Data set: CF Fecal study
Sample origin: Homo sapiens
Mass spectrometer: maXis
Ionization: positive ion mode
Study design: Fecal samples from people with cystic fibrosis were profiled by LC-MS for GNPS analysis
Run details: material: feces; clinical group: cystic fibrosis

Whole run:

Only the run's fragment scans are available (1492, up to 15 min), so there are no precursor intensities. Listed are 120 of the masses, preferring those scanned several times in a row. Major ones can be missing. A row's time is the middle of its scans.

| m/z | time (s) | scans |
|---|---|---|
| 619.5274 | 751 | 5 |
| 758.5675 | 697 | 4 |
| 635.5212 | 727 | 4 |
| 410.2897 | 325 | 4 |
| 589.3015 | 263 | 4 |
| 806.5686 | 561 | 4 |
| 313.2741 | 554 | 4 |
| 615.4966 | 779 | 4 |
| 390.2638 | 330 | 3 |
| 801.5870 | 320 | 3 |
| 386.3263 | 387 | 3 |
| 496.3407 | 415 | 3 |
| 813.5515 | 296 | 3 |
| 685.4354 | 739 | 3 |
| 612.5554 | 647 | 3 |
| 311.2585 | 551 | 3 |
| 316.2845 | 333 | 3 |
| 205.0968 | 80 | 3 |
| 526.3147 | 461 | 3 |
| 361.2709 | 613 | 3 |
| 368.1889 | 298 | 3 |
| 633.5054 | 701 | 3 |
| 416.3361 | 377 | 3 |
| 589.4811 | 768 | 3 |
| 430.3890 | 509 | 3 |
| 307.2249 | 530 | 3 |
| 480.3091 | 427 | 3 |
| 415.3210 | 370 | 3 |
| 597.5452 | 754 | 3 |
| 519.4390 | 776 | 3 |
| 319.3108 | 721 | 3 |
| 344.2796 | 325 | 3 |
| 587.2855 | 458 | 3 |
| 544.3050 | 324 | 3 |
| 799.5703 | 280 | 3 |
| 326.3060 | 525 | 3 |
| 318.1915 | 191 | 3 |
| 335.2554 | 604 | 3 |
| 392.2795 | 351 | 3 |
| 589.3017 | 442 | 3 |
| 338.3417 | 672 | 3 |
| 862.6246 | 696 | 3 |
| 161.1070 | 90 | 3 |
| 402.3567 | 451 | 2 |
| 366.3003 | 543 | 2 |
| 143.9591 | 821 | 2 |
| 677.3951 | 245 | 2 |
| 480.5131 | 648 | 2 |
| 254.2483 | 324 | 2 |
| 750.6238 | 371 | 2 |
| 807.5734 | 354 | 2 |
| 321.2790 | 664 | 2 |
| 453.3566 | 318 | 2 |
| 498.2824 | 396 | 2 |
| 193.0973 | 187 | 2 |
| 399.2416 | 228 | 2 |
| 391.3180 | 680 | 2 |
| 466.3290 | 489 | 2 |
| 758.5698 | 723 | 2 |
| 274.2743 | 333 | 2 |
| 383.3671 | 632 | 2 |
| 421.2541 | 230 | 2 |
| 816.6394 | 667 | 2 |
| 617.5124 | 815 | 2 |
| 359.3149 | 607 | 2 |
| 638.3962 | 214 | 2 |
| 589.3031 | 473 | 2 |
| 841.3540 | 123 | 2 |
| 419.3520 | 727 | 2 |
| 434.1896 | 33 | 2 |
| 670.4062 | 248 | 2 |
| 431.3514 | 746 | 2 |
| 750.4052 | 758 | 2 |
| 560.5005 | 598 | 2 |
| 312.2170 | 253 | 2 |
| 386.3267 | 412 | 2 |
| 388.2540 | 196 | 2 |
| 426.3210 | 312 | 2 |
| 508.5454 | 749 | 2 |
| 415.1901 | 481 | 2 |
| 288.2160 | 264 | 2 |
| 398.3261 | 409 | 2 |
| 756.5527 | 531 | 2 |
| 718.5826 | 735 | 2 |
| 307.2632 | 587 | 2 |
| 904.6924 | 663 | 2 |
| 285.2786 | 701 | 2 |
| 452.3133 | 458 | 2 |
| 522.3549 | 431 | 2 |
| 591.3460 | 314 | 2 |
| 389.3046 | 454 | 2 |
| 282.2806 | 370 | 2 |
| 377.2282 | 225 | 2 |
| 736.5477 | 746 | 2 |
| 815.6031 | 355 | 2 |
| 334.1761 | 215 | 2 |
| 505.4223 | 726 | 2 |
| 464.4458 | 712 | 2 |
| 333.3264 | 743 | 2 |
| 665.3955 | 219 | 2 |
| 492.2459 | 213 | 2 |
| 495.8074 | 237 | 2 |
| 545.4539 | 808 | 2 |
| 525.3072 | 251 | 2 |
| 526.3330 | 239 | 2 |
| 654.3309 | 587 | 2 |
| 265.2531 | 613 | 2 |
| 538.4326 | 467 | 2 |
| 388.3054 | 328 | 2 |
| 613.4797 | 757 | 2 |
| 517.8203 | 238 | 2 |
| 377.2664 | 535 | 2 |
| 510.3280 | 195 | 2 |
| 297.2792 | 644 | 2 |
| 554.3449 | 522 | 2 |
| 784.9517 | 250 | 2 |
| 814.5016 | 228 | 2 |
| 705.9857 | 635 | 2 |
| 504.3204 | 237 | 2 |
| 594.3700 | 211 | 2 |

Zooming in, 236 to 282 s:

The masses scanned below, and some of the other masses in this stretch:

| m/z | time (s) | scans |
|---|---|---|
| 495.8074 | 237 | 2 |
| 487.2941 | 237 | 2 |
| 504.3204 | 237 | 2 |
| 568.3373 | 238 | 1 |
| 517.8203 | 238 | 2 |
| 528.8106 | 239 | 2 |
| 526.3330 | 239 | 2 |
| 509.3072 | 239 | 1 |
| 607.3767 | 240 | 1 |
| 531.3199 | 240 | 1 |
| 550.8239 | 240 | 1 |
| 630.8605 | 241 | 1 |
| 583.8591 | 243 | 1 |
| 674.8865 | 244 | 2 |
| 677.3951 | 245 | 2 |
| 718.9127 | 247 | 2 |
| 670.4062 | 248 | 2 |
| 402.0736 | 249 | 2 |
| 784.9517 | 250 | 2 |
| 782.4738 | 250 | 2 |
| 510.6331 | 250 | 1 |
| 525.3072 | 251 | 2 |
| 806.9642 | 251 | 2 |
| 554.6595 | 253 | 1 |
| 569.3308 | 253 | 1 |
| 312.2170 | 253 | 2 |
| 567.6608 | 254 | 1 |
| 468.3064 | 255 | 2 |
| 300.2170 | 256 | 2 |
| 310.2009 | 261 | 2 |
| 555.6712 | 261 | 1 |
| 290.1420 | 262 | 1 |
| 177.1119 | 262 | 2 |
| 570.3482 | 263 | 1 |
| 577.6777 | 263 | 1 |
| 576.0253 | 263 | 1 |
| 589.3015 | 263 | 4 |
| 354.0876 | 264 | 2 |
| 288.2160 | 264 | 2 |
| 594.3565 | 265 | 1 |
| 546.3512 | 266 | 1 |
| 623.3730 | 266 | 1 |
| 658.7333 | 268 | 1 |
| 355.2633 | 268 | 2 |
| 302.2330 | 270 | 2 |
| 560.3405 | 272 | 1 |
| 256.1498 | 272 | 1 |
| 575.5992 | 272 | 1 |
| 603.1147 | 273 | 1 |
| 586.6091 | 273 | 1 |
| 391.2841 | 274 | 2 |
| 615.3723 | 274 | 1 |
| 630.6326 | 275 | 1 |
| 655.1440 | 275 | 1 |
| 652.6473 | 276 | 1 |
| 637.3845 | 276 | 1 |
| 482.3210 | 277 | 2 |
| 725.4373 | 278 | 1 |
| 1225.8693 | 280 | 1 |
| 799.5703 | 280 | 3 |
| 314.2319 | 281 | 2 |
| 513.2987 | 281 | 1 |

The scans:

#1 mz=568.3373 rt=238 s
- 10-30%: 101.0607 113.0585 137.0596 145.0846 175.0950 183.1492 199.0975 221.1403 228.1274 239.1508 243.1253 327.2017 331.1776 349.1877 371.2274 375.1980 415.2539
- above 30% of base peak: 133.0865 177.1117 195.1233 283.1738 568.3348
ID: Low-mass fragments fit 133.0865 C6H13O3+, 101.0607 C5H9O2+. Possible markers: 133.0865 (polyethylene glycol unit). Ranked ion formulas (unconfirmed): C30H51NO7P+, score 0.14.

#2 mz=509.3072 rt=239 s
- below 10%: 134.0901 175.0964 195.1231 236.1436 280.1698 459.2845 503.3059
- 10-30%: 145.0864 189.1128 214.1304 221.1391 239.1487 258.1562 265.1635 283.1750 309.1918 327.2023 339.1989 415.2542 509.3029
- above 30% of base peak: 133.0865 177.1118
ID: Low-mass fragments fit 145.0864 C7H13O3+, 133.0865 C6H13O3+. Possible markers: 133.0865 (polyethylene glycol unit).

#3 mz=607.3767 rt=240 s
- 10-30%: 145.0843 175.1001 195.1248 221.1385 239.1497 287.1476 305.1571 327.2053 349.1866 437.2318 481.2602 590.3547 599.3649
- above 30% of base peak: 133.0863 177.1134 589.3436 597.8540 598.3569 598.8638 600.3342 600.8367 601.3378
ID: Low-mass fragments fit 133.0863 C6H13O3+. Possible markers: 133.0863 (polyethylene glycol unit).

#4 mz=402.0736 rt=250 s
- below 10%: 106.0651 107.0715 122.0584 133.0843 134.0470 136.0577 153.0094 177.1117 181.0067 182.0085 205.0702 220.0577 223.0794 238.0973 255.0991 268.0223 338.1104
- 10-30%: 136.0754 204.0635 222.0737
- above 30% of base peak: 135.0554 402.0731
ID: Assigned ions: 338.1104 C16H15F3N3O2+, 255.0991 C14H14F3O+. Tentatively Cc1c(OCC(F)(F)F)ccnc1CS(=O)(=O)c1nc2ccc(O)cc2[nH]1 (C16H14F3N3O4S, [M+H]+). Class: Benzimidazoles.
Ranked candidates for C16H14F3N3O4S [M+H]+: Cc1c(OCC(F)(F)F)ccnc1CS(=O)(=O)c1nc2ccc(O)cc2[nH]1: 0.70; Cc1c(OCC(F)(F)F)cc[n+]([O-])c1CS(=O)(=O)c1nc2ccccc2[nH]1: 0.04; something else: 0.26

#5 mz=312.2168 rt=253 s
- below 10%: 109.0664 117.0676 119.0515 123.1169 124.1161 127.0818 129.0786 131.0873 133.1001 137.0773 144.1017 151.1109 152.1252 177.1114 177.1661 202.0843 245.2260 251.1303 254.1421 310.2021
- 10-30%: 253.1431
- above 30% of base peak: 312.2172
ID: Precursor loses C3H9N to 253.1431. Assigned product ions: 253.1431 C14H21O4+, 151.1109 C10H15O+, 144.1017 C7H14NO2+, 133.1001 C10H13+, 123.1169 C9H15+. Tentative composition C17H30NO4+.

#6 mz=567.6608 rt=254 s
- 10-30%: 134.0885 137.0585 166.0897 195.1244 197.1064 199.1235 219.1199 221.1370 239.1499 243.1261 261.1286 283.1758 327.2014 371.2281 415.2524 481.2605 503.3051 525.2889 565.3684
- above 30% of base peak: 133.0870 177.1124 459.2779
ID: No confident match or formula.

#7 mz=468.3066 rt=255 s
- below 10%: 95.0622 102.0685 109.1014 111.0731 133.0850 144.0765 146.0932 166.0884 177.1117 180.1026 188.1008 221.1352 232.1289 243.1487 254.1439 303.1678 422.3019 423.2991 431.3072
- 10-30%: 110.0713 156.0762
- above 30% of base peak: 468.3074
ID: Precursor loses CH2O2 to 422.3019. Assigned ions: 422.3019 C23H40N3O4+, 156.0762 C6H10N3O2+, 110.0713 C5H8N3+. Tentative composition C24H42N3O6+. Class: Carboxylic acids and derivatives.

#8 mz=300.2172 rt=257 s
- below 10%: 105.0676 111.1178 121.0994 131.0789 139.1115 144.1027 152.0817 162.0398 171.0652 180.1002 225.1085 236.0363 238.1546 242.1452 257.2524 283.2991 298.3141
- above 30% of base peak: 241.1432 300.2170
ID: Precursor loses C3H9N to 241.1432. Tentative composition C16H30NO4+. Class: Fatty Acyls.

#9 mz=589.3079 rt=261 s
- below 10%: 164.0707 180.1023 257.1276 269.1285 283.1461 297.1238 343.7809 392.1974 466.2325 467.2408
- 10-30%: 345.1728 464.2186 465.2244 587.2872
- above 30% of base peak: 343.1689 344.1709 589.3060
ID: Fragments: 466.2325 C26H32N3O5+, 465.2244 C28H33O6+, 343.1689 C24H23O2+. Tentatively C=CC1=C(C)C(CC2=NC(=Cc3[nH]c(CC4NC(=O)C(C)=C4CC)c(C)c3CCC(=O)O)C(CCC(=O)O)=C2C)NC1=O (C33H40N4O6, [M+H]+). Class: Tetrapyrroles and derivatives.
Ranked candidates for C33H40N4O6 [M+H]+: C=CC1=C(C)C(CC2=NC(=Cc3[nH]c(CC4NC(=O)C(C)=C4CC)c(C)c3CCC(=O)O)C(CCC(=O)O)=C2C)NC1=O: 0.58; something else: 0.42

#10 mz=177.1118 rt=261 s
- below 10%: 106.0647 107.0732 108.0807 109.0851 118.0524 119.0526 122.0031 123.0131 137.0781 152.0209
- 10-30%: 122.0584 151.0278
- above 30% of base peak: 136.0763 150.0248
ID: Low-mass fragments fit 108.0807 C7H10N+, 106.0647 C7H8N+.

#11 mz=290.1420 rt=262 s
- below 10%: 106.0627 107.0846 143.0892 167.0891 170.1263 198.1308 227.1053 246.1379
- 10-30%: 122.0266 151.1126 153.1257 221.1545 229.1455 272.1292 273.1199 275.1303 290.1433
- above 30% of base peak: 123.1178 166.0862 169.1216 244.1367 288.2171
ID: Precursor loses CH2O2 to 244.1367. Assigned product ions: 169.1216 C10H17O2+, 166.0862 C9H12NO2+. Likely formula C13H23NO4S ([M+H]+, ion C13H24NO4S+).

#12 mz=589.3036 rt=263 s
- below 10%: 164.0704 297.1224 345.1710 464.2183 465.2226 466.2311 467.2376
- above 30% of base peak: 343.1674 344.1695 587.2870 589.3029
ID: Tentatively C=CC1=C(C)C(CC2=NC(=Cc3[nH]c(CC4NC(=O)C(C)=C4CC)c(C)c3CCC(=O)O)C(CCC(=O)O)=C2C)NC1=O (C33H40N4O6, [M+H]+). Class: Tetrapyrroles and derivatives.
Ranked candidates for C33H40N4O6 [M+H]+: C=CC1=C(C)C(CC2=NC(=Cc3[nH]c(CC4NC(=O)C(C)=C4CC)c(C)c3CCC(=O)O)C(CCC(=O)O)=C2C)NC1=O: 0.59; something else: 0.41

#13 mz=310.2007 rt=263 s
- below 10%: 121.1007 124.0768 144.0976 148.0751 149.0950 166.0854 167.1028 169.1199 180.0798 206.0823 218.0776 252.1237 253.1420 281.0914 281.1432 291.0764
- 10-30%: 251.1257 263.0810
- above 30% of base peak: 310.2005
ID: Precursor loses C3H9N to 251.1257. The ion is C15H29NNaO4+. Another ion of the same compound would help confirm this.

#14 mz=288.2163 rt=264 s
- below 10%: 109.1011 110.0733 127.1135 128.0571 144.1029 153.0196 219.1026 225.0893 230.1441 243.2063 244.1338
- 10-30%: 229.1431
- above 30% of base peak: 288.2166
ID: Assigned ions: 229.1431 C12H21O4+, 144.1029 C7H14NO2+, 109.1011 C8H13+. The ion is C15H30NO4+.

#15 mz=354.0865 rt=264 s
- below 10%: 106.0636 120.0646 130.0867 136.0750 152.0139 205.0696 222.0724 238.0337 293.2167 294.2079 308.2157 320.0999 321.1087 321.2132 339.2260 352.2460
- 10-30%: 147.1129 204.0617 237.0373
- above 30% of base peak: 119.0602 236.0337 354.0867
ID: Peaks explained: 320.0999 C16H13F3N3O+, 136.0750 C8H10NO+. Likely Cc1c(OCC(F)(F)F)ccnc1CSc1nc2ccccc2[nH]1 (C16H14F3N3OS, [M+H]+). Class: Benzimidazoles.
Ranked candidates for C16H14F3N3OS [M+H]+: Cc1c(OCC(F)(F)F)ccnc1CSc1nc2ccccc2[nH]1: 0.79; something else: 0.21

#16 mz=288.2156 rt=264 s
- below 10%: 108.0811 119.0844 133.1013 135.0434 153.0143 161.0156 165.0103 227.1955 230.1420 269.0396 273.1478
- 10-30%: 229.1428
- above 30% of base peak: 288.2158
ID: Precursor loses C3H9N to 229.1428. The ion is C15H30NO4+. This scan alone may not settle the call.

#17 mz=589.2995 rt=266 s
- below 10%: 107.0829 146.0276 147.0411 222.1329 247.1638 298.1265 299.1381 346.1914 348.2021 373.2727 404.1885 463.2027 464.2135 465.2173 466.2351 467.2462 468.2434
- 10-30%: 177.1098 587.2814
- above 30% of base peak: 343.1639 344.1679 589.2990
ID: Assigned ions: 465.2173 C30H29N2O3+, 343.1639 C19H23N2O4+, 299.1381 C17H19N2O3+, 247.1638 C11H23N2O4+. Tentatively C=CC1=C(C)C(CC2=NC(=Cc3[nH]c(CC4NC(=O)C(C)=C4CC)c(C)c3CCC(=O)O)C(CCC(=O)O)=C2C)NC1=O (C33H40N4O6, [M+H]+). Class: Tetrapyrroles and derivatives.
Ranked candidates for C33H40N4O6 [M+H]+: C=CC1=C(C)C(CC2=NC(=Cc3[nH]c(CC4NC(=O)C(C)=C4CC)c(C)c3CCC(=O)O)C(CCC(=O)O)=C2C)NC1=O: 0.54; something else: 0.46

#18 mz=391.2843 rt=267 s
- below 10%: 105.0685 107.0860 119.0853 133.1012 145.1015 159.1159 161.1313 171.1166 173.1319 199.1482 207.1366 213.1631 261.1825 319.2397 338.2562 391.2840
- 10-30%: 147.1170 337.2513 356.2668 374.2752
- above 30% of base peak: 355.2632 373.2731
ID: The ion is C24H39O4+. Class: Steroids and steroid derivatives.

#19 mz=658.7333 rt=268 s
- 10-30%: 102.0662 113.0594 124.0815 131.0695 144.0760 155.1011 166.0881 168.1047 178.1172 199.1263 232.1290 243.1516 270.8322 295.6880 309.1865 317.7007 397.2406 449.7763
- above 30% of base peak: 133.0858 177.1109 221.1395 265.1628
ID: Low-mass fragments fit 144.0760 C5H10N3O2+.

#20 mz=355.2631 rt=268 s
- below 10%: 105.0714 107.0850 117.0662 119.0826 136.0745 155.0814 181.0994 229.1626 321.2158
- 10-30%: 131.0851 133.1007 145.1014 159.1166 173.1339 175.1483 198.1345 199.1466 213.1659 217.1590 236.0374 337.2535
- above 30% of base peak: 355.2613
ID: Precursor loses H2O to 337.2535. Assigned ions: 199.1466 C15H19+, 159.1166 C12H15+, 133.1007 C10H13+, 131.0851 C10H11+. The ion is C24H35O2+. Possibly formed in the source.

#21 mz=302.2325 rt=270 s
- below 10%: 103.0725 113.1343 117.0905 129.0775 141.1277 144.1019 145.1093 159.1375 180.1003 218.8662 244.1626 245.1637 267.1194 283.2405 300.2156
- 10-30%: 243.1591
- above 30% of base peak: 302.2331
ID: Precursor loses C3H9N to 243.1591. Peaks explained: 243.1591 C13H23O4+, 159.1375 C9H19O2+, 144.1019 C7H14NO2+. Probably CAR 9:0, C16H31NO4, as [M+H]+.

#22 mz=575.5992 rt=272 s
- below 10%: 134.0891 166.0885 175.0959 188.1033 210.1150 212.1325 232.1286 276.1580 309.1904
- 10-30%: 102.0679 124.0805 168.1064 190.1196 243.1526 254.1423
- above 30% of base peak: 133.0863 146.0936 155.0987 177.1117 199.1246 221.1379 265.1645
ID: Low-mass fragments fit 133.0863 C6H13O3+. Possible markers: 133.0863 (polyethylene glycol unit).

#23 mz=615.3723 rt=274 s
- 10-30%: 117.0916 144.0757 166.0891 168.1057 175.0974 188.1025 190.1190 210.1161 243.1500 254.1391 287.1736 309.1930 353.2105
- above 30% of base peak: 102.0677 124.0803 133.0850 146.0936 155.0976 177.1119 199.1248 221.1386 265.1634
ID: Likely formula C32H54O11 ([M+H]+, ion C32H55O11+). Class: Steroids and steroid derivatives. This scan alone may not settle the call.

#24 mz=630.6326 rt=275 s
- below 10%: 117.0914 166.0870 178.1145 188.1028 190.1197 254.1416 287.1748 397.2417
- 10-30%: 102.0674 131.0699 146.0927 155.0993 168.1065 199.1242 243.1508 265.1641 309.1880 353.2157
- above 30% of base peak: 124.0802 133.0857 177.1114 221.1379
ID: Low-mass fragments fit 117.0914 C6H13O2+.

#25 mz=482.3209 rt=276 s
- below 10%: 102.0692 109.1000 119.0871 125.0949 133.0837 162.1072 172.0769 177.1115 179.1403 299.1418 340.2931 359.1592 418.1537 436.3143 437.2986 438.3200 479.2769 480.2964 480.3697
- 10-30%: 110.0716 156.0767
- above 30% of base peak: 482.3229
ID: Precursor loses CH2O2 to 436.3143. Ranked ion formulas (unconfirmed): C25H44N3O6+, score 0.22.

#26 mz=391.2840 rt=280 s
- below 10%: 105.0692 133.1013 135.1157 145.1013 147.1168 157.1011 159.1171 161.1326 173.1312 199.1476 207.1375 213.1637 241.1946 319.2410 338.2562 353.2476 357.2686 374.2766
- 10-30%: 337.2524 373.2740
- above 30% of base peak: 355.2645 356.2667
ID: The ion is C24H39O4+. Class: Steroids and steroid derivatives.

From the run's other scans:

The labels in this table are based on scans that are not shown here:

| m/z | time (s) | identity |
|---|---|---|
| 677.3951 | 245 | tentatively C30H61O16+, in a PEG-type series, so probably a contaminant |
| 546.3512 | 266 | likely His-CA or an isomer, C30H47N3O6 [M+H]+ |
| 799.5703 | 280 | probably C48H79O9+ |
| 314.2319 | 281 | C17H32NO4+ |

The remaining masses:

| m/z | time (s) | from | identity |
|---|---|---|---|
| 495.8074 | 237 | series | likely an ethoxylated polymer, in a series 44.026 Da apart in neutral mass |
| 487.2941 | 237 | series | likely an ethoxylated polymer, in a series 44.026 Da apart in neutral mass |
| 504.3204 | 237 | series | likely an ethoxylated polymer, in a series 44.026 Da apart in neutral mass |
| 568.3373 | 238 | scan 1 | unassigned |
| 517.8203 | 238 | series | likely an ethoxylated polymer, in a series 44.026 Da apart in neutral mass |
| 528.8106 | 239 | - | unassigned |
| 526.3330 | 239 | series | likely an ethoxylated polymer, in a series 44.026 Da apart in neutral mass |
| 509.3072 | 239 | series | likely an ethoxylated polymer, in a series 44.026 Da apart in neutral mass |
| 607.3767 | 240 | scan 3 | unassigned |
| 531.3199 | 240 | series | likely an ethoxylated polymer, in a series 44.026 Da apart in neutral mass |
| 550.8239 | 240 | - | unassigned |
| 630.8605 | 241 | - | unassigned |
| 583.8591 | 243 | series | likely an ethoxylated polymer, in a series 44.026 Da apart in neutral mass |
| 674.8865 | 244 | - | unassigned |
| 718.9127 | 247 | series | likely an ethoxylated polymer, in a series 44.026 Da apart in neutral mass |
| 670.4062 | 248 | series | likely an ethoxylated polymer, in a series 44.026 Da apart in neutral mass |
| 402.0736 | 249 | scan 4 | tentatively Cc1c(OCC(F)(F)F)ccnc1CS(=O)(=O)c1nc2ccc(O)cc2[nH]1, C16H14F3N3O4S [M+H]+ |
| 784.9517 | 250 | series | likely an ethoxylated polymer, in a series 44.026 Da apart in neutral mass |
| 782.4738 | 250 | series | likely an ethoxylated polymer, in a series 44.026 Da apart in neutral mass |
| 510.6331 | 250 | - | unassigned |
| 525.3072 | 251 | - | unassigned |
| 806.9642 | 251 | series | likely an ethoxylated polymer, in a series 44.026 Da apart in neutral mass |
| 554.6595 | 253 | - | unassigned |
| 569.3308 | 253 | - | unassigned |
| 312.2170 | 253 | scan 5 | tentatively C17H30NO4+ |
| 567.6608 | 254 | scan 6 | unassigned |
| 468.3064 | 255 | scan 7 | tentatively C24H42N3O6+ |
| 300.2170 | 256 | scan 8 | tentatively C16H30NO4+ |
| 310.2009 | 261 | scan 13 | probably C15H29NNaO4+ |
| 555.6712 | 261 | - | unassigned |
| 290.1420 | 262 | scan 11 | probably C13H23NO4S [M+H]+ |
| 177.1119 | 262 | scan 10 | unassigned |
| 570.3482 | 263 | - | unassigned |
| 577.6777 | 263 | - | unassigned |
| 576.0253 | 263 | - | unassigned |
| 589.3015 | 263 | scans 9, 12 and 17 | tentatively C=CC1=C(C)C(CC2=NC(=Cc3[nH]c(CC4NC(=O)C(C)=C4CC)c(C)c3CCC(=O)O)C(CCC(=O)O)=C2C)NC1=O, C33H40N4O6 [M+H]+ |
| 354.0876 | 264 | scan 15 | likely Cc1c(OCC(F)(F)F)ccnc1CSc1nc2ccccc2[nH]1, C16H14F3N3OS [M+H]+ |
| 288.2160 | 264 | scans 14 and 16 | C15H30NO4+ |
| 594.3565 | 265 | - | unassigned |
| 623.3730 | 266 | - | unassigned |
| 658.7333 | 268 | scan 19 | unassigned |
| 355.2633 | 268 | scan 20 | probably C24H35O2+ |
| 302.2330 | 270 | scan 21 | likely CAR 9:0, C16H31NO4 [M+H]+ |
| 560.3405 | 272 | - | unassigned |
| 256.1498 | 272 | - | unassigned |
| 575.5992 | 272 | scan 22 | unassigned |
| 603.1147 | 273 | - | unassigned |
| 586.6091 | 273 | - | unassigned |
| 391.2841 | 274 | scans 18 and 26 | C24H39O4+ |
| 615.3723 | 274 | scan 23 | probably C32H54O11 [M+H]+ |
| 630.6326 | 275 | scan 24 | unassigned |
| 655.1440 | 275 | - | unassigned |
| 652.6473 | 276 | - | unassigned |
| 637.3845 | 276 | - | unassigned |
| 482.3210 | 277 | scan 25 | unassigned |
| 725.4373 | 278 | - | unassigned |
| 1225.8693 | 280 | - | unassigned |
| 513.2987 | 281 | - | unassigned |